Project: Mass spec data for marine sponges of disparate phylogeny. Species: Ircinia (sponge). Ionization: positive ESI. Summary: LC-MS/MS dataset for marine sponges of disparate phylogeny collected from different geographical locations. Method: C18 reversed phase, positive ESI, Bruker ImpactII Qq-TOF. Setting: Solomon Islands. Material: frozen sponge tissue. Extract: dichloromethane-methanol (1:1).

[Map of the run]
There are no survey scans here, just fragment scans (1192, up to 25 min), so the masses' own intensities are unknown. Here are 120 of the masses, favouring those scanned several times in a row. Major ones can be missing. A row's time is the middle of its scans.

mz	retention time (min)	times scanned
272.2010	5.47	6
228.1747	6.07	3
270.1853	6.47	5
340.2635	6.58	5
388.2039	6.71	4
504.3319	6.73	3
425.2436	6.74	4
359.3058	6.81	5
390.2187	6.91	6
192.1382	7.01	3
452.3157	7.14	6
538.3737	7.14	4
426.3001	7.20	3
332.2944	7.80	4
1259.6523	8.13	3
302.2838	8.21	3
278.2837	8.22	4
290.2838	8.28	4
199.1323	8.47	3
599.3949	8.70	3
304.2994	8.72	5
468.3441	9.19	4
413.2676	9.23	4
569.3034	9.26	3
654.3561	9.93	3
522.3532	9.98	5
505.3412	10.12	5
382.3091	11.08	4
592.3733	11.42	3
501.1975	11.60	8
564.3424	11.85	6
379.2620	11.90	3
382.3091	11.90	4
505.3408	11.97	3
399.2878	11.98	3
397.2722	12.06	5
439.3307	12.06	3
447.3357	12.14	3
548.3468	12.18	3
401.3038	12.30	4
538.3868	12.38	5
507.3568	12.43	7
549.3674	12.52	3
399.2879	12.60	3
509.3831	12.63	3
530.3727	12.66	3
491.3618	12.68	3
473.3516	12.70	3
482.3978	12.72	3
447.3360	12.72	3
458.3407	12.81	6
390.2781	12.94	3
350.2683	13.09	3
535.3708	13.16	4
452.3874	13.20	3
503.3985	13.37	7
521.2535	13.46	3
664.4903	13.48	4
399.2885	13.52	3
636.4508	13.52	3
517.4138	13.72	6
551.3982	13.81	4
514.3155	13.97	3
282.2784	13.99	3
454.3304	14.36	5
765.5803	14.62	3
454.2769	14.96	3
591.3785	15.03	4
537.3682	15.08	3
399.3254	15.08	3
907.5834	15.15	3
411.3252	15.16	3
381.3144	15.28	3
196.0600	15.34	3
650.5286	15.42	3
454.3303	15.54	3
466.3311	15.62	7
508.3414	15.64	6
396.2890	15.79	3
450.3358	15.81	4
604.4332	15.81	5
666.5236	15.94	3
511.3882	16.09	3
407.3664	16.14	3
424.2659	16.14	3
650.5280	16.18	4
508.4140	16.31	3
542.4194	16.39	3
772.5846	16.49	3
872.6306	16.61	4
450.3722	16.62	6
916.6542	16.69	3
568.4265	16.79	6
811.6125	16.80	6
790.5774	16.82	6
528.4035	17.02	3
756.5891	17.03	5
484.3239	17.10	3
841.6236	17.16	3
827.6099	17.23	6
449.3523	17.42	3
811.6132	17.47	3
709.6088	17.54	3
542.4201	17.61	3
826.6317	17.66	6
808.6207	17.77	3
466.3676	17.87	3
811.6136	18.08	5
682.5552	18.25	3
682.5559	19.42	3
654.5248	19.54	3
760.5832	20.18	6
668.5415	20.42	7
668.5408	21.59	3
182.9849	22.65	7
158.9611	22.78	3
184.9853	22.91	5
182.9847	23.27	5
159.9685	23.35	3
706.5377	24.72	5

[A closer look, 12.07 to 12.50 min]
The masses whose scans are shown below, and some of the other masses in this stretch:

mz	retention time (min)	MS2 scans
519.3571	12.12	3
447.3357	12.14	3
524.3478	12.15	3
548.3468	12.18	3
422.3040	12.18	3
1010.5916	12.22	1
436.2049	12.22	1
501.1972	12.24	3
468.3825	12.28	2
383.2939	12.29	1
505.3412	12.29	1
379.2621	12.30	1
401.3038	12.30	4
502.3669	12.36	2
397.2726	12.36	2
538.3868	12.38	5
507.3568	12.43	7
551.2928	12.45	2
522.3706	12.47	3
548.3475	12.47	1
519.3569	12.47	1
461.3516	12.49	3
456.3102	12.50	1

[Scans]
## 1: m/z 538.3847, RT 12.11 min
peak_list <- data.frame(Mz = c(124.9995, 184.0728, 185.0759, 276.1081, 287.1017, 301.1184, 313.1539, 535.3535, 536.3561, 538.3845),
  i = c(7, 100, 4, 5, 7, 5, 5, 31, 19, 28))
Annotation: Likely formula C27H56NO7P ([M+H]+, ion C27H57NO7P+). Confidence 0.90. Likely class: Glycerophospholipids.
Peaks: 124.9995 = C2H6O4P+; 184.0728 = C5H15NO4P+; 538.3845 = C27H57NO7P+ precursor

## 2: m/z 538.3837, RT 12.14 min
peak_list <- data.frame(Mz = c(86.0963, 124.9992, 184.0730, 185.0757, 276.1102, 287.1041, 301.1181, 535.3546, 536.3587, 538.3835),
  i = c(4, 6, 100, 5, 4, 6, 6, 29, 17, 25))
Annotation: Likely formula C27H56NO7P ([M+H]+, ion C27H57NO7P+). A better scan would help confirm this. Confidence 0.83.
Peaks: 86.0963 = C5H12N+; 124.9992 = C2H6O4P+; 184.0730 = C5H15NO4P+; 287.1041 = C13H20O5P+; 538.3835 = C27H57NO7P+ precursor

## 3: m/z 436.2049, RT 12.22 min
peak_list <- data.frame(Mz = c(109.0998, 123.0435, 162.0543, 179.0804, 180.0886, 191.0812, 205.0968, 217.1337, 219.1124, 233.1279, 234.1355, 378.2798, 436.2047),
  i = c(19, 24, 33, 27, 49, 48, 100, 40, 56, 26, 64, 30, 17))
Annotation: Candidate ion formulas, none certain: C25H30N3O2S+, score 0.83. Top candidate: [M+H]+ of C25H29N3O2S. Assuming C25H30N3O2S+: assigned product ions: 233.1279 C13H17N2O2+, 219.1124 C12H15N2O2+, 217.1337 C13H17N2O+, 205.0968 C11H13N2O2+, 191.0812 C10H11N2O2+, 179.0804 C9H11N2O2+, 162.0543 C9H8NO2+, 123.0435 C7H7O2+.

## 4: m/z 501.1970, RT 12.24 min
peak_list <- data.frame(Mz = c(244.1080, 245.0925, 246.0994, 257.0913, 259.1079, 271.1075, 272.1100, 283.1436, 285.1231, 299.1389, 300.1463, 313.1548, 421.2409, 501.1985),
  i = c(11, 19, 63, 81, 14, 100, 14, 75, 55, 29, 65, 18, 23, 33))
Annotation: Candidate ion formulas, none certain: C24H29N4O8+, score 0.20. Precursor loses SO3 to 421.2409.

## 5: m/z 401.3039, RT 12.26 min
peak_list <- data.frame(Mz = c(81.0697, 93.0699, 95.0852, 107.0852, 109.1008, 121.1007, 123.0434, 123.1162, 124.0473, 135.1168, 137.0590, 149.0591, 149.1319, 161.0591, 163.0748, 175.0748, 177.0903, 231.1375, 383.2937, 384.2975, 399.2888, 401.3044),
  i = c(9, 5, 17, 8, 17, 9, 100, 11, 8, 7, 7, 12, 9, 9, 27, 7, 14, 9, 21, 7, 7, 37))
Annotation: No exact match. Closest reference: a known compound, CC(C)=CCCC(C)=CCCC(C)=CCC=C(C)CCc1cc(O)ccc1O ([M+H]+ 383.2945), shifted by +18.0106 (+H2O). 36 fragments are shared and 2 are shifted. That gives C26H41O3+. Suggests water added: a hydrated form, or a less dehydrated ion of the same compound.
Peaks: 81.0697 = C6H9+; 93.0699 = C7H9+; 95.0852 = C7H11+; 107.0852 = C8H11+; 109.1008 = C8H13+; 121.1007 = C9H13+; 123.0434 = C7H7O2+; 123.1162 = C9H15+; 135.1168 = C10H15+; 137.0590 = C8H9O2+; 149.0591 = C9H9O2+; 149.1319 = C11H17+; 161.0591 = C10H9O2+; 163.0748 = C10H11O2+; 175.0748 = C11H11O2+; 177.0903 = C11H13O2+; 231.1375 = C15H19O2+; 383.2937 = C26H39O2+; 401.3044 = C26H41O3+ precursor

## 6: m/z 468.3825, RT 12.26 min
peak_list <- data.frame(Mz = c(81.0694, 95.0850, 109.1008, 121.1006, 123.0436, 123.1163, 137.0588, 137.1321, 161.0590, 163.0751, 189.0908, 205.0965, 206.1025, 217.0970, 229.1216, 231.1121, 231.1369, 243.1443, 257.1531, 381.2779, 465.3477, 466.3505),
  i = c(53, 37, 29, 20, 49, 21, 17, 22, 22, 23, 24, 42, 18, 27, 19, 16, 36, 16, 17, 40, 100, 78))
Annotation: Best ion formula, uncertain: C31H50NO2+. Confidence 0.63.
Peaks: 81.0694 = C6H9+; 95.0850 = C7H11+; 109.1008 = C8H13+; 121.1006 = C9H13+; 123.0436 = C7H7O2+; 123.1163 = C9H15+; 137.0588 = C8H9O2+; 137.1321 = C10H17+; 161.0590 = C10H9O2+; 163.0751 = C10H11O2+; 189.0908 = C12H13O2+; 229.1216 = C15H17O2+; 231.1369 = C15H19O2+; 257.1531 = C17H21O2+; 381.2779 = C26H37O2+

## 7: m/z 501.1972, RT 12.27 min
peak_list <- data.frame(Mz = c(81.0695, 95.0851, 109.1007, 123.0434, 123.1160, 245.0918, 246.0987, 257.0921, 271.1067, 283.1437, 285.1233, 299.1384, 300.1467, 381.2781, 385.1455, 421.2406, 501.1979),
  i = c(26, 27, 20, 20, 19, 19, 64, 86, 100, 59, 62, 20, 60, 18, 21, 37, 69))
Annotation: Candidate ion formulas, none certain: C24H29N4O8+, score 0.18. Precursor loses SO3 to 421.2406. Fragments with one fitting formula: 123.1160 C9H15+, 109.1007 C8H13+, 95.0851 C7H11+, 81.0695 C6H9+.

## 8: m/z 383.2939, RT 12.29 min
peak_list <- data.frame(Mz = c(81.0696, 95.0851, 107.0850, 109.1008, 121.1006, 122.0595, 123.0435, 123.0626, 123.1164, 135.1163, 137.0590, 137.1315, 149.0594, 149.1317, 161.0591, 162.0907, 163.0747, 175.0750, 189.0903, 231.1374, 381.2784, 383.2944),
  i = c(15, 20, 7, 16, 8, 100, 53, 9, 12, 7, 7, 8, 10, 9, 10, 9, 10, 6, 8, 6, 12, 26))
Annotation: The ion is C26H39O2+. Confidence 1.00. Likely class: Prenol lipids.
Peaks: 81.0696 = C6H9+; 95.0851 = C7H11+; 107.0850 = C8H11+; 109.1008 = C8H13+; 121.1006 = C9H13+; 123.0435 = C7H7O2+; 123.1164 = C9H15+; 135.1163 = C10H15+; 137.0590 = C8H9O2+; 137.1315 = C10H17+; 149.0594 = C9H9O2+; 149.1317 = C11H17+; 161.0591 = C10H9O2+; 163.0747 = C10H11O2+; 175.0750 = C11H11O2+; 189.0903 = C12H13O2+; 231.1374 = C15H19O2+; 383.2944 = C26H39O2+ precursor

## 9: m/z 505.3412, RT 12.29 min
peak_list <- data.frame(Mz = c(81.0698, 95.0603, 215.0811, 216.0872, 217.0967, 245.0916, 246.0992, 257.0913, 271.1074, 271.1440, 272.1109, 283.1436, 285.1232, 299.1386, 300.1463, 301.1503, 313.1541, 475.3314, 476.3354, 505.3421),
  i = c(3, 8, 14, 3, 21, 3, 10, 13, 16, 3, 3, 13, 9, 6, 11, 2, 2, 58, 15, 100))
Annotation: Candidate ion formulas, none certain: C32H45N2O3+, score 0.85. Top candidate: [M+H]+ of C32H44N2O3. Assuming C32H45N2O3+: fragments: 475.3314 C31H43N2O2+, 313.1541 C18H21N2O3+, 299.1386 C17H19N2O3+, 285.1232 C16H17N2O3+, 283.1436 C17H19N2O2+, 271.1440 C16H19N2O2+, 271.1074 C15H15N2O3+, 257.0913 C14H13N2O3+, 245.0916 C13H13N2O3+, 217.0967 C12H13N2O2+, 215.0811 C12H11N2O2+, 95.0603 C5H7N2+, 81.0698 C6H9+. Precursor loses CH2O to 475.3314.

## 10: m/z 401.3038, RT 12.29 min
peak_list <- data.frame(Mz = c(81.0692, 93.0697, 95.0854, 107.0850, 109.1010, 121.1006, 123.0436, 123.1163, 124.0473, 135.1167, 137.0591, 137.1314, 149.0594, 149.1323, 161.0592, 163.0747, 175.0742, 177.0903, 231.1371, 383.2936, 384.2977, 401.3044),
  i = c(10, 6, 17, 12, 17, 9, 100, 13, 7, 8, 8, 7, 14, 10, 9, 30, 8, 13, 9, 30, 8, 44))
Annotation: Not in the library, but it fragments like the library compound (CC(C)=CCCC(C)=CCCC(C)=CCC=C(C)CCc1cc(O)ccc1O) offset by +18.0106 = +H2O. 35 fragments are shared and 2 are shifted. That gives C26H41O3+. Likely change: water added: a hydrated form, or a less dehydrated ion of the same compound. Treat the relationship as a lead only.
Peaks: 81.0692 = C6H9+; 93.0697 = C7H9+; 95.0854 = C7H11+; 107.0850 = C8H11+; 109.1010 = C8H13+; 121.1006 = C9H13+; 123.0436 = C7H7O2+; 123.1163 = C9H15+; 135.1167 = C10H15+; 137.0591 = C8H9O2+; 137.1314 = C10H17+; 149.0594 = C9H9O2+; 149.1323 = C11H17+; 161.0592 = C10H9O2+; 163.0747 = C10H11O2+; 175.0742 = C11H11O2+; 177.0903 = C11H13O2+; 231.1371 = C15H19O2+; 383.2936 = C26H39O2+; 401.3044 = C26H41O3+ precursor

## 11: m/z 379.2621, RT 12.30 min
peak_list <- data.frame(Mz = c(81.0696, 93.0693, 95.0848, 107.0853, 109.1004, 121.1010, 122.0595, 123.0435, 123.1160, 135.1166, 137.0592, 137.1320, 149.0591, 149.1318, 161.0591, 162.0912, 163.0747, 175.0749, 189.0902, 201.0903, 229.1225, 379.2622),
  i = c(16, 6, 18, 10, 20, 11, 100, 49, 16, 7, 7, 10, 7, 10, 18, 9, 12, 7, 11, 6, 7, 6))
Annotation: The ion is C26H35O2+. This ion alone may not settle the call. Confidence 0.98.
Peaks: 81.0696 = C6H9+; 93.0693 = C7H9+; 95.0848 = C7H11+; 107.0853 = C8H11+; 109.1004 = C8H13+; 121.1010 = C9H13+; 123.0435 = C7H7O2+; 123.1160 = C9H15+; 135.1166 = C10H15+; 137.0592 = C8H9O2+; 137.1320 = C10H17+; 149.0591 = C9H9O2+; 149.1318 = C11H17+; 161.0591 = C10H9O2+; 163.0747 = C10H11O2+; 175.0749 = C11H11O2+; 189.0902 = C12H13O2+; 201.0903 = C13H13O2+; 229.1225 = C15H17O2+; 379.2622 = C26H35O2+ precursor

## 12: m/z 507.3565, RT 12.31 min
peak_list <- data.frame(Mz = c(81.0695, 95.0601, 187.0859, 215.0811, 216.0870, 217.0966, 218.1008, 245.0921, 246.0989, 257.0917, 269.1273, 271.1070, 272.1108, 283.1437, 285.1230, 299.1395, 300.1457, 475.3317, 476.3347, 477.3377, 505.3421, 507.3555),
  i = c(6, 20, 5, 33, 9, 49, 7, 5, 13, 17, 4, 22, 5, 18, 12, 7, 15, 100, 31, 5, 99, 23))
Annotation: Candidate ion formulas, none certain: C32H47N2O3+, score 0.22. Precursor loses CH4O to 475.3317. Fragments with one fitting formula: 95.0601 C5H7N2+, 81.0695 C6H9+.

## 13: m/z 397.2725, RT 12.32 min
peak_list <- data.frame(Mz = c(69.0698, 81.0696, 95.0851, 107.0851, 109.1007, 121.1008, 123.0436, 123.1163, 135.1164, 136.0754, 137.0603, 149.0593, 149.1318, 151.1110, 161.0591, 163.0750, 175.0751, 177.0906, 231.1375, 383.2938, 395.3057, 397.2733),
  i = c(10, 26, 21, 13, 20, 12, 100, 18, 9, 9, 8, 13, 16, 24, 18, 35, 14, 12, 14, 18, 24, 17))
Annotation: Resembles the [M+H]+ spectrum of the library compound (CC(C)=CCCC(C)=CCCC(C)=CCC=C(C)CCc1cc(O)cc(O)c1O, m/z 399.2894); the precursor differs by -H2. (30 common, 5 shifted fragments) That gives C26H36O3 ([M+H]+). Most simply two fewer hydrogens (one more ring or double bond), position undetermined. The scaffold is a hypothesis.
Peaks: 81.0696 = C6H9+; 95.0851 = C7H11+; 107.0851 = C8H11+; 109.1007 = C8H13+; 121.1008 = C9H13+; 123.0436 = C7H7O2+; 123.1163 = C9H15+; 135.1164 = C10H15+; 137.0603 = C8H9O2+; 149.0593 = C9H9O2+; 149.1318 = C11H17+; 151.1110 = C10H15O+; 161.0591 = C10H9O2+; 163.0750 = C10H11O2+; 175.0751 = C11H11O2+; 177.0906 = C11H13O2+; 231.1375 = C15H19O2+; 397.2733 = C26H37O3+ precursor

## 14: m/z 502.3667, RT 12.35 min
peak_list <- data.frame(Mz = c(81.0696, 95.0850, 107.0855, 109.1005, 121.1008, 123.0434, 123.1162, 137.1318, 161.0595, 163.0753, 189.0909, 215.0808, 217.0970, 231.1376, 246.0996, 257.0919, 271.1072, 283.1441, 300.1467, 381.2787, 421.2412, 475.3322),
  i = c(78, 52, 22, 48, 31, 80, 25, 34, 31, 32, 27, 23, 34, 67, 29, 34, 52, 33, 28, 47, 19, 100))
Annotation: Fragments with one fitting formula: 137.1318 C10H17+, 123.1162 C9H15+, 121.1008 C9H13+, 109.1005 C8H13+, 107.0855 C8H11+, 95.0850 C7H11+, 81.0696 C6H9+.

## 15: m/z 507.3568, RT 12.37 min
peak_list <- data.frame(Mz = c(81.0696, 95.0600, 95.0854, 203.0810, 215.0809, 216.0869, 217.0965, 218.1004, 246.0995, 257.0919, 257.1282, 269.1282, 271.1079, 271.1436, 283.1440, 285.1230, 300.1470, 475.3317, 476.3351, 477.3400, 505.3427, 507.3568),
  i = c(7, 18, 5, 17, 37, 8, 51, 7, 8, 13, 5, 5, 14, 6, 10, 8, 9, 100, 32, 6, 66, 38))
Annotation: Candidate ion formulas, none certain: C32H47N2O3+, score 0.45. Precursor loses CH4O to 475.3317. Fragments with one fitting formula: 95.0600 C5H7N2+, 81.0696 C6H9+.

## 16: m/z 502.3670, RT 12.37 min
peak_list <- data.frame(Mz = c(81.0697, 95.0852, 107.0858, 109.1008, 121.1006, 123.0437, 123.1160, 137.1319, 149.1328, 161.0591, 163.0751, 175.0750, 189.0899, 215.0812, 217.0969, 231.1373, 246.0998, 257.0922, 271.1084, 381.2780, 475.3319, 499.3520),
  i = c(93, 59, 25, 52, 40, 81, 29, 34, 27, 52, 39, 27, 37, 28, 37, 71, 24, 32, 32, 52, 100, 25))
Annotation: Fragments with one fitting formula: 137.1319 C10H17+, 123.1160 C9H15+, 123.0437 C7H7O2+, 121.1006 C9H13+, 109.1008 C8H13+, 107.0858 C8H11+, 95.0852 C7H11+, 81.0697 C6H9+.

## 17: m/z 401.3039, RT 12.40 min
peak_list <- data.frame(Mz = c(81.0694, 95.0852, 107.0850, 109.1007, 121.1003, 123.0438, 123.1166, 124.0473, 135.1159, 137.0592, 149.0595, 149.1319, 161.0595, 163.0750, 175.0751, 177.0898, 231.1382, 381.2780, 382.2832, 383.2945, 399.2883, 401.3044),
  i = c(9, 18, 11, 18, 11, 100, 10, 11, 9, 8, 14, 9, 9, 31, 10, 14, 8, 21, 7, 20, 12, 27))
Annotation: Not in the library, but it fragments like a known compound (CC(C)=CCCC(C)=CCCC(C)=CCC=C(C)CCc1cc(O)cc(O)c1O) offset by +2.0157 = +H2. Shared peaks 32, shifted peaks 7. Likely C26H40O3, observed as [M+H]+. Most simply two more hydrogens (a reduced form), position undetermined.
Peaks: 81.0694 = C6H9+; 95.0852 = C7H11+; 107.0850 = C8H11+; 109.1007 = C8H13+; 121.1003 = C9H13+; 123.0438 = C7H7O2+; 123.1166 = C9H15+; 135.1159 = C10H15+; 137.0592 = C8H9O2+; 149.0595 = C9H9O2+; 149.1319 = C11H17+; 161.0595 = C10H9O2+; 163.0750 = C10H11O2+; 175.0751 = C11H11O2+; 177.0898 = C11H13O2+; 231.1382 = C15H19O2+; 383.2945 = C26H39O2+; 401.3044 = C26H41O3+ precursor

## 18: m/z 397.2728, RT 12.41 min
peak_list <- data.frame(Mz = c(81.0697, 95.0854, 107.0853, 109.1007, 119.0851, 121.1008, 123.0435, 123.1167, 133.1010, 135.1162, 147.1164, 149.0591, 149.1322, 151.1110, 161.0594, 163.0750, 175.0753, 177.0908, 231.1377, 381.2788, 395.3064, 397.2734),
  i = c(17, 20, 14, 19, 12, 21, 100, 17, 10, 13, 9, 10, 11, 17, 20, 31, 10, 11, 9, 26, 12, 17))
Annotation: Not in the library, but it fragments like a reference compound (CC(C)=CCCC(C)=CCCC(C)=CCC=C(C)CCc1cc(O)cc(O)c1O) offset by -2.0157 = -H2. (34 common, 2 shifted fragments) Formula C26H36O3, [M+H]+. Most simply two fewer hydrogens (one more ring or double bond), position undetermined. The scaffold is a hypothesis.
Peaks: 81.0697 = C6H9+; 95.0854 = C7H11+; 107.0853 = C8H11+; 109.1007 = C8H13+; 119.0851 = C9H11+; 121.1008 = C9H13+; 123.0435 = C7H7O2+; 123.1167 = C9H15+; 133.1010 = C10H13+; 135.1162 = C10H15+; 147.1164 = C11H15+; 149.0591 = C9H9O2+; 149.1322 = C11H17+; 151.1110 = C10H15O+; 161.0594 = C10H9O2+; 163.0750 = C10H11O2+; 175.0753 = C11H11O2+; 177.0908 = C11H13O2+; 231.1377 = C15H19O2+; 397.2734 = C26H37O3+ precursor

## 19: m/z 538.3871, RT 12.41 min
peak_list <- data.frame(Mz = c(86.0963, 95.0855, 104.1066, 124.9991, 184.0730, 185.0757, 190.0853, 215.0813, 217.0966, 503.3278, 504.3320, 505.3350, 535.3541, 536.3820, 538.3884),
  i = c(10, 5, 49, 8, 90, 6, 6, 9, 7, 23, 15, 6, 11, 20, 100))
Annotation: Level 3: LPC 19:0 | C27H56NO7P | [M+H]+.
Peaks: 86.0963 = C5H12N+; 95.0855 = C7H11+; 104.1066 = C5H14NO+; 124.9991 = C2H6O4P+; 184.0730 = C5H15NO4P+; 190.0853 = C11H12NO2+

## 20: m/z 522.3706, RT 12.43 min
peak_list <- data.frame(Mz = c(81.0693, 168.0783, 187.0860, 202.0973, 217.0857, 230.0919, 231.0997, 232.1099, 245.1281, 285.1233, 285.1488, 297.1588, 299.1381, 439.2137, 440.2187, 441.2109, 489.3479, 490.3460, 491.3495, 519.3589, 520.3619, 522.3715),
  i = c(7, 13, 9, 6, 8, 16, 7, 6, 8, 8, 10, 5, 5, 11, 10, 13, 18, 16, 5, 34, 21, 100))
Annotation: Fragments with one fitting formula: 81.0693 C6H9+.

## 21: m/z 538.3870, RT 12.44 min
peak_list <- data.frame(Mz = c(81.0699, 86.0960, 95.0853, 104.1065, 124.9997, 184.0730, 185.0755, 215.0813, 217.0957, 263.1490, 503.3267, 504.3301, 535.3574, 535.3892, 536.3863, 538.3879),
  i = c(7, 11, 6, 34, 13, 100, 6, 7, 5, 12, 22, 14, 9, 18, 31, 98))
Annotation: Fragments are those of a lysophosphatidylcholine. Mass fits LPC 19:0, C27H56NO7P, as [M+H]+.
Peaks: 81.0699 = C6H9+; 86.0960 = C5H12N+; 95.0853 = C7H11+; 104.1065 = C5H14NO+; 124.9997 = C2H6O4P+; 184.0730 = C5H15NO4P+

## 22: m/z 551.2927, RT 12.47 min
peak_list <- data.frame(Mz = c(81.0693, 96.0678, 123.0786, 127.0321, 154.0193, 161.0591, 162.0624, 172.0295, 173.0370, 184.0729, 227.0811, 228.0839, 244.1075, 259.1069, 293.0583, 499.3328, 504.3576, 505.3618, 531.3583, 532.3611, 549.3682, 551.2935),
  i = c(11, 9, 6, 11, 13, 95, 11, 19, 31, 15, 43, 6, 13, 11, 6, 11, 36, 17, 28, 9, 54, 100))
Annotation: Fragments with one fitting formula: 81.0693 C6H9+.

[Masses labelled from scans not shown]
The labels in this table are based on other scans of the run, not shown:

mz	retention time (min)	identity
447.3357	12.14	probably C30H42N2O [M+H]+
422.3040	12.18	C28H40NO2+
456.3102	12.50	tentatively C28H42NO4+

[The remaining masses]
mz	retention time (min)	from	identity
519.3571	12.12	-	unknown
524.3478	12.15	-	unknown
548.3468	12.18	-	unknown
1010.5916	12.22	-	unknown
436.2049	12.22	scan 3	unknown
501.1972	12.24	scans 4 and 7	unknown
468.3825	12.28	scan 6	tentatively C31H50NO2+
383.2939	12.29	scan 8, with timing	probably [M+H-H2O]+ of the molecule that gives 401.3038 (C26H40O3)
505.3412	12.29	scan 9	unknown
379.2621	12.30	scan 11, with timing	probably [M+H-H2O]+ of the molecule that gives 397.2726 (C26H36O3)
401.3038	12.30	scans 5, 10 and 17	probably C26H40O3 [M+H]+
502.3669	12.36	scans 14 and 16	unknown
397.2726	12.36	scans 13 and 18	probably C26H36O3 [M+H]+
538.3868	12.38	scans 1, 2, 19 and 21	LPC 19:0, C27H56NO7P [M+H]+
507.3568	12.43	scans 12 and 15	unknown
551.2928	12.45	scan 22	unknown
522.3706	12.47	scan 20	unknown
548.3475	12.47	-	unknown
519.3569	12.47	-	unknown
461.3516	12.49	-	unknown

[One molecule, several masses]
- At 12.30 min, 2 masses probably come from one molecule, C26H40O3: 401.3038 [M+H]+ and 383.2939 [M+H-H2O]+.
- At 12.36 min, 2 masses probably come from one molecule, C26H36O3: 397.2726 [M+H]+ and 379.2621 [M+H-H2O]+.